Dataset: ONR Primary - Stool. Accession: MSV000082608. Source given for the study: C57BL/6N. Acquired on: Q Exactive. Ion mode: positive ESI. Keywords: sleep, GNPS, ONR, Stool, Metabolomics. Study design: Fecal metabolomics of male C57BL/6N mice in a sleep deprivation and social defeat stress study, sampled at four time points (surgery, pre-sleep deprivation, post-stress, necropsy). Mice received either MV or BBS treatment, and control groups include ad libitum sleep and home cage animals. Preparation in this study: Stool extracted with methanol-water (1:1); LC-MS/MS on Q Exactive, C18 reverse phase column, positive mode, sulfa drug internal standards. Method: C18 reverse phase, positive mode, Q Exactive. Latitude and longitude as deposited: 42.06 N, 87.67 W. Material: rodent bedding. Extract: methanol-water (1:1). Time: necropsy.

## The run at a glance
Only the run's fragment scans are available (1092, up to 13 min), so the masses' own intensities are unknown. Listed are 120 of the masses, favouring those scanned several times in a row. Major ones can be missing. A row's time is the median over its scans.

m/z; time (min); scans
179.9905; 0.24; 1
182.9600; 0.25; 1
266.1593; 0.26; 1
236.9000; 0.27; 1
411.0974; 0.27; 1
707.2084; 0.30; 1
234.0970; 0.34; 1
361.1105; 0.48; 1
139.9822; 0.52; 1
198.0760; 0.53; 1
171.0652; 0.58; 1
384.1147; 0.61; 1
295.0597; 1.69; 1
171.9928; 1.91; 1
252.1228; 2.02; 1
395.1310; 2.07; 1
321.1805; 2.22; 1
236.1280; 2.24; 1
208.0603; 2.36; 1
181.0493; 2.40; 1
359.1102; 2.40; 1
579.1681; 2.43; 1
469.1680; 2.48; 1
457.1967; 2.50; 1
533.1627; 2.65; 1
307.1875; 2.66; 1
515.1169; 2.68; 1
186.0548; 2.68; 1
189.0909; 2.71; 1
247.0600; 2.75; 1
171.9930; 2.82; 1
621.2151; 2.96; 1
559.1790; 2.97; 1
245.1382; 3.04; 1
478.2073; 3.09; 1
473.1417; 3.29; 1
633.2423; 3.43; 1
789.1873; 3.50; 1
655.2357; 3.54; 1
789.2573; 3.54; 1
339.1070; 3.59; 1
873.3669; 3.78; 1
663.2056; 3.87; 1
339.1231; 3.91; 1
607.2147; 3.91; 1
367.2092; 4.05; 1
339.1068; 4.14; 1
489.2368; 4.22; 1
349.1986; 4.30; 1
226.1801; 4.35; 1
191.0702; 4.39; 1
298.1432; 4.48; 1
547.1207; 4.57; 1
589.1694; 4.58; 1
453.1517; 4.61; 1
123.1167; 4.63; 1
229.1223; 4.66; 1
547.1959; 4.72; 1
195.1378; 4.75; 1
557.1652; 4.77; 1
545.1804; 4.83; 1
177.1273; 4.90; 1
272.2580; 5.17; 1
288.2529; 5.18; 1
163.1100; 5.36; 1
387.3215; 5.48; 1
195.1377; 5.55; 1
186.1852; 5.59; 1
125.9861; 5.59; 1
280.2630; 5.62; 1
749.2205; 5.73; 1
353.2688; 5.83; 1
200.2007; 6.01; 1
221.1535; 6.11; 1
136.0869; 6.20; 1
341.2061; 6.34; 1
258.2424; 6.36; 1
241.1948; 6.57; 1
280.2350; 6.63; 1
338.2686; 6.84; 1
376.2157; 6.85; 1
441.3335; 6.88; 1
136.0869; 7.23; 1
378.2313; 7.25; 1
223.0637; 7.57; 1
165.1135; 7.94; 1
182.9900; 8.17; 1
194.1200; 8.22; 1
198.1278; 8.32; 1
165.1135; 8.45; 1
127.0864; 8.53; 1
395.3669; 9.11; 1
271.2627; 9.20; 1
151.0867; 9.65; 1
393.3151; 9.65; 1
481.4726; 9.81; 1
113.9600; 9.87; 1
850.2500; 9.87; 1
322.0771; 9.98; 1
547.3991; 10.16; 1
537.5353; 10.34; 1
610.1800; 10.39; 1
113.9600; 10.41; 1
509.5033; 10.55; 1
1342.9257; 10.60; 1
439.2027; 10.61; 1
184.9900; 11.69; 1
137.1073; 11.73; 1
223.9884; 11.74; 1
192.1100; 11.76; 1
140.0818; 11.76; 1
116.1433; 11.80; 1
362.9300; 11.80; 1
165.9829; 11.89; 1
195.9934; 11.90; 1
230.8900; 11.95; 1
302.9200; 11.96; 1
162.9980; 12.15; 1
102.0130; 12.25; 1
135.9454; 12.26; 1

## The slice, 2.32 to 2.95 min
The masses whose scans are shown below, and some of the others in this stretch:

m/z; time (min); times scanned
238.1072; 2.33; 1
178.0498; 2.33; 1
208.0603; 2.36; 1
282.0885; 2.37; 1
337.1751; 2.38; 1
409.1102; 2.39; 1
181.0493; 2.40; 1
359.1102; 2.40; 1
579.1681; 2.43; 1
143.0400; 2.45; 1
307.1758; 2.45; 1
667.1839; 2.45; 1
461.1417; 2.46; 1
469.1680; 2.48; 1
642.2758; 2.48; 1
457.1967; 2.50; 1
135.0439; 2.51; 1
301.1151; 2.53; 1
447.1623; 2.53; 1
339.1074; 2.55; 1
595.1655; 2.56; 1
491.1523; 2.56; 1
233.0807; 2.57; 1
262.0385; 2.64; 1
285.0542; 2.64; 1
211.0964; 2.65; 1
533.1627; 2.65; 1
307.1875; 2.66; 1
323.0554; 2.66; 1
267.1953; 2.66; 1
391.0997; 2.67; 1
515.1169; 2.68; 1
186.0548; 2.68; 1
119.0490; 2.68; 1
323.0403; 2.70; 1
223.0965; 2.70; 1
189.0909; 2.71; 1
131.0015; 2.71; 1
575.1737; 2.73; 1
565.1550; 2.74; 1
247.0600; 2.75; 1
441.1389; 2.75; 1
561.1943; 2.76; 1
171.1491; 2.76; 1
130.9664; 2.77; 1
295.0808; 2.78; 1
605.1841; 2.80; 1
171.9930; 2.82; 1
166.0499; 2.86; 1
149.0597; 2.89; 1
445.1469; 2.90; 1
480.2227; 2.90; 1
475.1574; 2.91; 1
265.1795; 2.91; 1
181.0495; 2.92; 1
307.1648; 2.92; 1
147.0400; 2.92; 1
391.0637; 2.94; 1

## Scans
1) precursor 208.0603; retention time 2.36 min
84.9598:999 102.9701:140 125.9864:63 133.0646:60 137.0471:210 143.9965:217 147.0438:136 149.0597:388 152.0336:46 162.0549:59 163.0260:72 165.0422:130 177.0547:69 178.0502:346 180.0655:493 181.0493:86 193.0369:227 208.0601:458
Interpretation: Likely calcium adduct ion: CaC4H14N3O4+.

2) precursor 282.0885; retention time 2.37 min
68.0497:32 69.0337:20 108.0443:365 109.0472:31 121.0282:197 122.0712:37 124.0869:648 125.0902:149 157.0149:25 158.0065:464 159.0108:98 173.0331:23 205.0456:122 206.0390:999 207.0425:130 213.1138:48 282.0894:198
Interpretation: Fragments with one fitting formula: 124.0869 C6H10N3+, 108.0443 C6H6NO+.

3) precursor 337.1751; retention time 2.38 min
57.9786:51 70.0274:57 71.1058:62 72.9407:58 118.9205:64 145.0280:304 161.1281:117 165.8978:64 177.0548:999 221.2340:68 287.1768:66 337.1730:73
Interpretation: Tentative formulas, best first: C17H25N2O5+ 0.36.

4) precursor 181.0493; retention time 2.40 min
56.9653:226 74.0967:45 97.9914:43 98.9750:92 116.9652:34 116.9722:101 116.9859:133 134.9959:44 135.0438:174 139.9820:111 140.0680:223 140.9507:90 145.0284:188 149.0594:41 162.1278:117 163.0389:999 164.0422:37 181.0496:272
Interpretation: [M+H]+ of C9H8O4; probably Caffeic acid, O=C(O)C=Cc1ccc(O)c(O)c1 or a near isomer.
Peak formulas, by exact mass:
  135.0438 C8H7O2+ (CH2O2 lost)
  145.0284 C9H5O2+ (2 H2O lost)
  163.0389 C9H7O3+ (H2O lost)
  181.0496 C9H9O4+ precursor
Possible structures for C9H8O4 [M+H]+ (probability):
  Caffeic acid, O=C(O)C=Cc1ccc(O)c(O)c1: 0.36
  none of these: 0.64

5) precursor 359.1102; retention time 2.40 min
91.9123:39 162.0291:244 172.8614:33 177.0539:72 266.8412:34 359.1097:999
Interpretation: Tentative composition C17H20NaO7+. A better scan would help confirm this.
Peak formulas, by exact mass:
  162.0291 C7H7NaO3+•
  177.0539 C10H9O3+
  359.1097 C17H20NaO7+ precursor

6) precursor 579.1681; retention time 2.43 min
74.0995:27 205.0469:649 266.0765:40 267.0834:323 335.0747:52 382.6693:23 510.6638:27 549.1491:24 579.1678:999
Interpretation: Ion C25H32NaO14+, likely [M+Na]+ of C25H32O14; structure open.
Peak formulas, by exact mass:
  205.0469 C9H10NaO4+
  267.0834 C11H16NaO6+
  579.1678 C25H32NaO14+ precursor
Possible structures for C25H32O14 [M+Na]+ (probability):
  COc1cc(C(=O)OCC2OC(Oc3c(OC)cc(C(O)C(O)CO)cc3OC)C(O)C(O)C2O)ccc1O (in silico): 0.13
  none of these: 0.87

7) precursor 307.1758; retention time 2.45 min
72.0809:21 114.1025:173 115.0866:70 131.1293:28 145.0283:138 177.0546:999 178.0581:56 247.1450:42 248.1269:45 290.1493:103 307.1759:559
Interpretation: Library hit: Feruloyl agmatine; C15H22N4O3; [M+H]+; NC(N)=NCCCCNC(=O)C=Cc1ccc(O)c(OC)c1. Belongs to Phenylpropanoids and polyketides > Cinnamic acids and derivatives.
Peak formulas, by exact mass:
  72.0809 C4H10N+
  114.1025 C5H12N3+ (*CCCCN=C(N)N)
  131.1293 C5H15N4+ (*NCCCCN=C(N)N)
  145.0283 C9H5O2+
  177.0546 C10H9O3+ feruloyl acylium
  307.1759 C15H23N4O3+ precursor

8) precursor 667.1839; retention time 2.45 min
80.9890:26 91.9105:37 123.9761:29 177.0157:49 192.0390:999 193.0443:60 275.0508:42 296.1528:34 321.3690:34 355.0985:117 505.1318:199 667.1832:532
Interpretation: Ion C28H36NaO17+, likely [M+Na]+ of C28H36O17; structure open. Likely class: Tannins.
Peak formulas, by exact mass:
  177.0157 C7H6NaO4+
  192.0390 C8H9NaO4+•
  355.0985 C14H20NaO9+
  505.1318 C22H26NaO12+
  667.1832 C28H36NaO17+ precursor

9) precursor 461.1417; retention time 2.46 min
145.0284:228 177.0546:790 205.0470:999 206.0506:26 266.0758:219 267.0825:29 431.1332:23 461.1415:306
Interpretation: Ion C21H26NaO10+, likely [M+Na]+ of C21H26O10; structure open.
Peak formulas, by exact mass:
  145.0284 C9H5O2+
  177.0546 C10H9O3+
  205.0470 C9H10NaO4+
  266.0758 C11H15NaO6+•
  461.1415 C21H26NaO10+ precursor
Possible structures for C21H26O10 [M+Na]+ (probability):
  COc1cc(C(=O)C(CO)Oc2c(OC)cc(C(O)C(O)CO)cc2OC)ccc1O (in silico): 0.13
  none of these: 0.87

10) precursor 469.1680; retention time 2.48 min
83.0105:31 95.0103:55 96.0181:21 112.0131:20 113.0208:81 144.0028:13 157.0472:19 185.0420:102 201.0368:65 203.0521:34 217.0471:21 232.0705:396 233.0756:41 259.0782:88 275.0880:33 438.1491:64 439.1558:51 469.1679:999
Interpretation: [M+Na]+ of C20H30O11; a weak lead is COc1cc(C=CCO)cc(OC)c1OC(CO)COC1OC(CO)C(O)C(O)C1O or something close to it. Likely class: Organooxygen compounds.
Peak formulas, by exact mass:
  83.0105 C2H4NaO2+
  95.0103 C3H4NaO2+
  113.0208 C3H6NaO3+
  157.0472 C5H10NaO4+
  185.0420 C6H10NaO5+
  201.0368 C6H10NaO6+
  203.0521 C6H12NaO6+
  217.0471 C10H10NaO4+
  232.0705 C11H13NaO4+•
  259.0782 C9H16NaO7+
  275.0880 C13H16NaO5+
  438.1491 C19H27NaO10+•
  439.1558 C19H28NaO10+ (CH2O lost)
  469.1679 C20H30NaO11+ precursor

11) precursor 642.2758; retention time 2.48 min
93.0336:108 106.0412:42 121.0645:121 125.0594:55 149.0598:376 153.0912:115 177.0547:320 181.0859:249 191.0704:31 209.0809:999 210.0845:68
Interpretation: Ion C30H44NO14+, likely [M+NH4]+ of C30H40O14; structure open.
Peak formulas, by exact mass:
  93.0336 C6H5O+
  121.0645 C8H9O+
  125.0594 C7H9O2+
  149.0598 C9H9O2+
  153.0912 C9H13O2+
  177.0547 C10H9O3+
  181.0859 C10H13O3+
  209.0809 C11H13O4+

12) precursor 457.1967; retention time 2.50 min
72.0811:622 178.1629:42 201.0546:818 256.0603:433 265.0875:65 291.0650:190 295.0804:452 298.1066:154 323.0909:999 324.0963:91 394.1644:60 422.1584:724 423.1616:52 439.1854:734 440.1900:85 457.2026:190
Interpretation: Ion C24H29N2O7+, likely [M+H]+ of C24H28N2O7; structure open. A better scan would help confirm this.
Peak formulas, by exact mass:
  72.0811 C4H10N+
  201.0546 C12H9O3+
  256.0603 C14H10NO4+
  295.0804 C14H15O7+
  298.1066 C17H16NO4+
  323.0909 C19H15O5+
  394.1644 C23H24NO5+ (CH5NO2 lost)
  422.1584 C24H24NO6+ (H2O + NH3 lost)
  439.1854 C24H27N2O6+ (H2O lost)
Possible structures for C24H28N2O7 [M+H]+ (probability):
  COc1cc(C2c3cc(O)c(OC)cc3C=C(C(=O)O)C2C(=O)NCCCCN)ccc1O (in silico): 0.12
  none of these: 0.88

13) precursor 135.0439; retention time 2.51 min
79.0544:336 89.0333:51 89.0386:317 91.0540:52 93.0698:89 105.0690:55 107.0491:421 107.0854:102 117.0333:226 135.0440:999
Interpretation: Level 3: related to the [M+H-H2O]+ ion of Tropic acid, O=C(O)C(CO)c1ccccc1, with -CH2 (-14.0157 Da). That gives C8H7O2+. The formula is firmer than the structure.
Peak formulas, by exact mass:
  79.0544 C6H7+ (C2O2 lost)
  89.0386 C7H5+ (CH2O2 lost)
  91.0540 C7H7+ (CO2 lost)
  107.0491 C7H7O+ (CO lost)
  117.0333 C8H5O+ (H2O lost)
  135.0440 C8H7O2+ precursor

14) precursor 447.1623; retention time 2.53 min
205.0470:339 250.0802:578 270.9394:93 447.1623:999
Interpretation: Tentative composition C21H28NaO9+.
Peak formulas, by exact mass:
  205.0470 C9H10NaO4+
  250.0802 C11H15NaO5+•
  447.1623 C21H28NaO9+ precursor
Possible structures for C21H28O9 [M+Na]+ (probability):
  COc1cc(C(O)C(CO)Oc2c(OC)cc(C(C)O)cc2OC)cc(OC)c1O: 0.12
  none of these: 0.88

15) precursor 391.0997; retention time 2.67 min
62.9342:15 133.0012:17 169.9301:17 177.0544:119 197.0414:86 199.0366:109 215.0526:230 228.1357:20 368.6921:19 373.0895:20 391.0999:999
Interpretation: [M+Na]+ of C17H20O9; probably 3-O-Feruloylquinic acid, COc1cc(C=CC(=O)OC2CC(O)(C(=O)O)CC(O)C2O)ccc1O or a near isomer.
Peak formulas, by exact mass:
  177.0544 C10H9O3+
  197.0414 C7H10NaO5+
  199.0366 C10H8NaO3+
  215.0526 C7H12NaO6+
  373.0895 C17H18NaO8+ (H2O lost)
  391.0999 C17H20NaO9+ precursor
Possible structures for C17H20O9 [M+Na]+ (probability):
  3-O-Feruloylquinic acid, COc1cc(C=CC(=O)OC2CC(O)(C(=O)O)CC(O)C2O)ccc1O: 0.30
  COc1ccc(C=CC(=O)OC2CC(O)(C(=O)O)CC(O)C2O)cc1O: 0.10
  COc1ccc(C=CC(=O)OC2C(O)CC(O)(C(=O)O)CC2O)cc1O: 0.09
  Methyl chlorogenate, COC(=O)C1(O)CC(O)C(O)C(OC(=O)C=Cc2ccc(O)c(O)c2)C1: 0.06
  4-Feruloylquinic acid, COc1cc(C=CC(=O)OC2C(O)CC(O)(C(=O)O)CC2O)ccc1O: 0.04
  none of these: 0.41

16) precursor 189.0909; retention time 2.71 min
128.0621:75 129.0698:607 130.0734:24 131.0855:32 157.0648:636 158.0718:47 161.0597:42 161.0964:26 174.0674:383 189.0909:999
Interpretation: Composition C12H13O2+; not identified further.
Peak formulas, by exact mass:
  128.0621 C10H8+•
  129.0698 C10H9+ (C2H4O2 lost)
  131.0855 C10H11+ (C2H2O2 lost)
  157.0648 C11H9O+ (CH4O lost)
  161.0597 C10H9O2+ (C2H4 lost)
  161.0964 C11H13O+ (CO lost)
  174.0674 C11H10O2+•
  189.0909 C12H13O2+ precursor

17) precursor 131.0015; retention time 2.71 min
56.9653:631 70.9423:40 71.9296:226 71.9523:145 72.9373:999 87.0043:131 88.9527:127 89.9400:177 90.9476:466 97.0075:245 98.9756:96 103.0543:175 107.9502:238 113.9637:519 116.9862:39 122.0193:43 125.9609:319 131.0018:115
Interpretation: Likely inorganic or metal-containing ion.

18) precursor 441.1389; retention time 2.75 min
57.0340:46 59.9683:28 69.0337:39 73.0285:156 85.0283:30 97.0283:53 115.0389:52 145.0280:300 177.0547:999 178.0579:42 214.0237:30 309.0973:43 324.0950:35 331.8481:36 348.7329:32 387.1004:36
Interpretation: Tentative composition C20H25O11+.
Peak formulas, by exact mass:
  57.0340 C3H5O+
  73.0285 C3H5O2+
  97.0283 C5H5O2+
  115.0389 C5H7O3+
  145.0280 C9H5O2+
  177.0547 C10H9O3+
  309.0973 C15H17O7+

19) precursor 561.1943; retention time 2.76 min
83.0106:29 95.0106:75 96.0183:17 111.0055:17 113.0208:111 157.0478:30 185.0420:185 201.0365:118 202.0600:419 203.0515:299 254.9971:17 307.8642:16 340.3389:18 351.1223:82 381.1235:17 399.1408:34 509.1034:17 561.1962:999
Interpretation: [M+Na]+ of C26H34O12; a weak lead is COc1cc(C(OC2OC(CO)C(O)C(O)C2O)C(CO)Oc2ccc(C=CCO)cc2OC)ccc1O or something close to it.
Peak formulas, by exact mass:
  83.0106 C2H4NaO2+
  95.0106 C3H4NaO2+
  113.0208 C3H6NaO3+
  157.0478 C5H10NaO4+
  185.0420 C6H10NaO5+
  201.0365 C6H10NaO6+
  202.0600 C10H11NaO3+•
  399.1408 C20H24NaO7+
  561.1962 C26H34NaO12+ precursor
Possible structures for C26H34O12 [M+Na]+ (probability):
  COc1cc(C(OC2OC(CO)C(O)C(O)C2O)C(CO)Oc2ccc(C=CCO)cc2OC)ccc1O: 0.23
  COc1ccc(C(OC2OC(CO)C(O)C(O)C2O)C(CO)Oc2ccc(C=CCO)cc2OC)cc1O: 0.10
  Citrusin A, COc1cc(C=CCO)ccc1OC(CO)C(O)c1ccc(OC2OC(CO)C(O)C(O)C2O)c(OC)c1: 0.06
  COc1cc(C(O)C(COC2OC(CO)C(O)C(O)C2O)Oc2ccc(C=CCO)cc2OC)ccc1O: 0.05
  none of these: 0.56

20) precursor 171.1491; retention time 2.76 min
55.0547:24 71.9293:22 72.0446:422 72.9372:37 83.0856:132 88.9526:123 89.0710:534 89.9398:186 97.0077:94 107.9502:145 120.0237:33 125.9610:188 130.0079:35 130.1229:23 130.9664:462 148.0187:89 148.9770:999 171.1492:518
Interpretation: Tentative composition C9H19N2O+. Some main peaks are unassigned, so the spectrum may be mixed.

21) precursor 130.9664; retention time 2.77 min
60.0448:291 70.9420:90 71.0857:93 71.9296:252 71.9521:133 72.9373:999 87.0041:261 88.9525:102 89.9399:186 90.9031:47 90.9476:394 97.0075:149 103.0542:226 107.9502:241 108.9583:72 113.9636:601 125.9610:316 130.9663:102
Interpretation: Likely inorganic or metal-containing ion.

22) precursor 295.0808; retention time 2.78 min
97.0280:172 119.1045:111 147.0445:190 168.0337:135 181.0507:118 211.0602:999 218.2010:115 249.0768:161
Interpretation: Tentative composition C14H15O7+.
Peak formulas, by exact mass:
  97.0280 C5H5O2+
  147.0445 C9H7O2+
  211.0602 C10H11O5+ (C4H4O2 lost)
Possible structures for C14H14O7 [M+H]+ (probability):
  (4,6-diacetyloxy-2,3-dihydro-1-benzofuran-3-yl) acetate, CC(=O)Oc1cc2c(c(OC(C)=O)c1)C(OC(C)=O)CO2: 0.17
  none of these: 0.83

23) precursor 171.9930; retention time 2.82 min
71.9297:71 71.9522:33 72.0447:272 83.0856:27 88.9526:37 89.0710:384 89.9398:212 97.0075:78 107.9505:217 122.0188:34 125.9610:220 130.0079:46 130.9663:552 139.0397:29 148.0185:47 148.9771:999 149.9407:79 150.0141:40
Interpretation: Likely inorganic or metal-containing ion.

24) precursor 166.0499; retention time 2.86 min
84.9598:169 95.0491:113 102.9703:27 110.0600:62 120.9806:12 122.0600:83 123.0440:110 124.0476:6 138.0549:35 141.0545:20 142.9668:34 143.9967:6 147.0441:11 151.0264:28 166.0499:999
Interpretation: [M+H]+ of C8H7NO3; best candidate, uncertain: Coixol, COc1ccc2nc(O)oc2c1.
Peak formulas, by exact mass:
  95.0491 C6H7O+ (C2HNO2 lost)
  110.0600 C6H8NO+ (C2O2 lost)
  122.0600 C7H8NO+ (CO2 lost)
  123.0440 C7H7O2+ (HNCO lost)
  138.0549 C7H8NO2+ (CO lost)
  151.0264 C7H5NO3+•
  166.0499 C8H8NO3+ precursor
Possible structures for C8H7NO3 [M+H]+ (probability):
  Coixol, COc1ccc2nc(O)oc2c1: 0.64
  5-methoxy-3H-1,3-benzoxazol-2-one, COc1ccc2oc(=O)[nH]c2c1: 0.05
  none of these: 0.31

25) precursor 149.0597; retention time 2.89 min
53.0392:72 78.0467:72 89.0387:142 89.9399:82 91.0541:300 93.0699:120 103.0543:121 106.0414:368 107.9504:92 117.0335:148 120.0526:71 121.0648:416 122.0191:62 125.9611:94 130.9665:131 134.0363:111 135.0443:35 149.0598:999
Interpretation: Composition C9H9O2+; not identified further.
Peak formulas, by exact mass:
  53.0392 C4H5+ (C5H4O2 lost)
  78.0467 C6H6+•
  89.0387 C7H5+ (C2H4O2 lost)
  91.0541 C7H7+ (C2H2O2 lost)
  93.0699 C7H9+ (C2O2 lost)
  103.0543 C8H7+ (CH2O2 lost)
  106.0414 C7H6O+•
  117.0335 C8H5O+ (CH4O lost)
  121.0648 C8H9O+ (CO lost)
  134.0363 C8H6O2+•
  135.0443 C8H7O2+ (CH2 lost)
  149.0598 C9H9O2+ precursor

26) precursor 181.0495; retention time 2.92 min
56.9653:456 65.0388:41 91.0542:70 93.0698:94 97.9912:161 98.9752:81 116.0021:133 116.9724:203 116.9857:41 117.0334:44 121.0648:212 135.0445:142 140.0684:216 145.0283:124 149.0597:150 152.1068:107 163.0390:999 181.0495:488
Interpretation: [M+H]+ of C9H8O4; probably Caffeic acid, O=C(O)C=Cc1ccc(O)c(O)c1 or a near isomer.
Peak formulas, by exact mass:
  65.0388 C5H5+
  91.0542 C7H7+ (C2H2O4 lost)
  93.0698 C7H9+ (C2O4 lost)
  117.0334 C8H5O+ (CH2O2 + H2O lost)
  135.0445 C8H7O2+ (CH2O2 lost)
  145.0283 C9H5O2+ (2 H2O lost)
  163.0390 C9H7O3+ (H2O lost)
  181.0495 C9H9O4+ precursor
Possible structures for C9H8O4 [M+H]+ (probability):
  Caffeic acid, O=C(O)C=Cc1ccc(O)c(O)c1: 0.36
  none of these: 0.64

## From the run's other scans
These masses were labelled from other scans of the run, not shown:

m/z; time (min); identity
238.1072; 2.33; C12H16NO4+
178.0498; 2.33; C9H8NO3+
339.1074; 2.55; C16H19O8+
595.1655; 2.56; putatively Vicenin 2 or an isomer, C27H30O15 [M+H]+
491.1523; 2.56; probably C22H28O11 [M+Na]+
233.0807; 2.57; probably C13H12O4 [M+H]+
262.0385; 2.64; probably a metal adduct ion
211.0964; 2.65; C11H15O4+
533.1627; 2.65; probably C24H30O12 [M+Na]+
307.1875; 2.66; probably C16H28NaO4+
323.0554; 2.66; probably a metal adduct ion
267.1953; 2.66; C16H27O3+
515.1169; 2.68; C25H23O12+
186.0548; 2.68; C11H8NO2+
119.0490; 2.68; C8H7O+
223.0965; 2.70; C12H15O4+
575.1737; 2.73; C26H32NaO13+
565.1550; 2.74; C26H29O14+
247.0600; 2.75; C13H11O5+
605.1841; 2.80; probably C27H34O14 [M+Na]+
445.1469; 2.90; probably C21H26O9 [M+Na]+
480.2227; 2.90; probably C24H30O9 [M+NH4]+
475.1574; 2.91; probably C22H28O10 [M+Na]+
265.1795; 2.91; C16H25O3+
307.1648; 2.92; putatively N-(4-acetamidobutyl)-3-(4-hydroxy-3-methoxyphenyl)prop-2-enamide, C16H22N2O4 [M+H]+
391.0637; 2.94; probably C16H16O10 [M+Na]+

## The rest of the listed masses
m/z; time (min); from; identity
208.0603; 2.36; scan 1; probably a calcium adduct ion
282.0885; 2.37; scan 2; not assigned
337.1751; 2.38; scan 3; not assigned
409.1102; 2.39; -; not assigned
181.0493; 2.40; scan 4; likely Caffeic acid or an isomer, C9H8O4 [M+H]+
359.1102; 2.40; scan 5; tentatively C17H20NaO7+
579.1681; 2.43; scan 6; probably C25H32O14 [M+Na]+
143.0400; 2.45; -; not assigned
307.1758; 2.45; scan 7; putatively Feruloyl agmatine, C15H22N4O3 [M+H]+
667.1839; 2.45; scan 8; probably C28H36O17 [M+Na]+
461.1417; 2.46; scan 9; probably C21H26O10 [M+Na]+
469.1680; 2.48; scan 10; tentatively COc1cc(C=CCO)cc(OC)c1OC(CO)COC1OC(CO)C(O)C(O)C1O or an isomer, C20H30O11 [M+Na]+
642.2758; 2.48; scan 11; probably C30H40O14 [M+NH4]+
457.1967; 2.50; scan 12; probably C24H28N2O7 [M+H]+
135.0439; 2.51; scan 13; C8H7O2+
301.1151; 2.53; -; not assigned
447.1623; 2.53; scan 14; tentatively C21H28NaO9+
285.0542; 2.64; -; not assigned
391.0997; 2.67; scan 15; likely 3-O-Feruloylquinic acid or an isomer, C17H20O9 [M+Na]+
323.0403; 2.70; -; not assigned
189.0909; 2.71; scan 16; C12H13O2+
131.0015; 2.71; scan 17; probably an inorganic or metal-containing ion
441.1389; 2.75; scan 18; tentatively C20H25O11+
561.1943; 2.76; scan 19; tentatively COc1cc(C(OC2OC(CO)C(O)C(O)C2O)C(CO)Oc2ccc(C=CCO)cc2OC)ccc1O or an isomer, C26H34O12 [M+Na]+
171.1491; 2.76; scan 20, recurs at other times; tentatively C9H19N2O+ (the spectrum may be mixed) (perhaps background, or a peak's tail)
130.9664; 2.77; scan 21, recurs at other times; probably an inorganic or metal-containing ion (perhaps background, or a peak's tail)
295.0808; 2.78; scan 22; tentatively C14H15O7+
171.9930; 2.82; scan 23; probably an inorganic or metal-containing ion
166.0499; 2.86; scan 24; tentatively Coixol, C8H7NO3 [M+H]+
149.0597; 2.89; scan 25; C9H9O2+
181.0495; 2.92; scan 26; likely Caffeic acid or an isomer, C9H8O4 [M+H]+
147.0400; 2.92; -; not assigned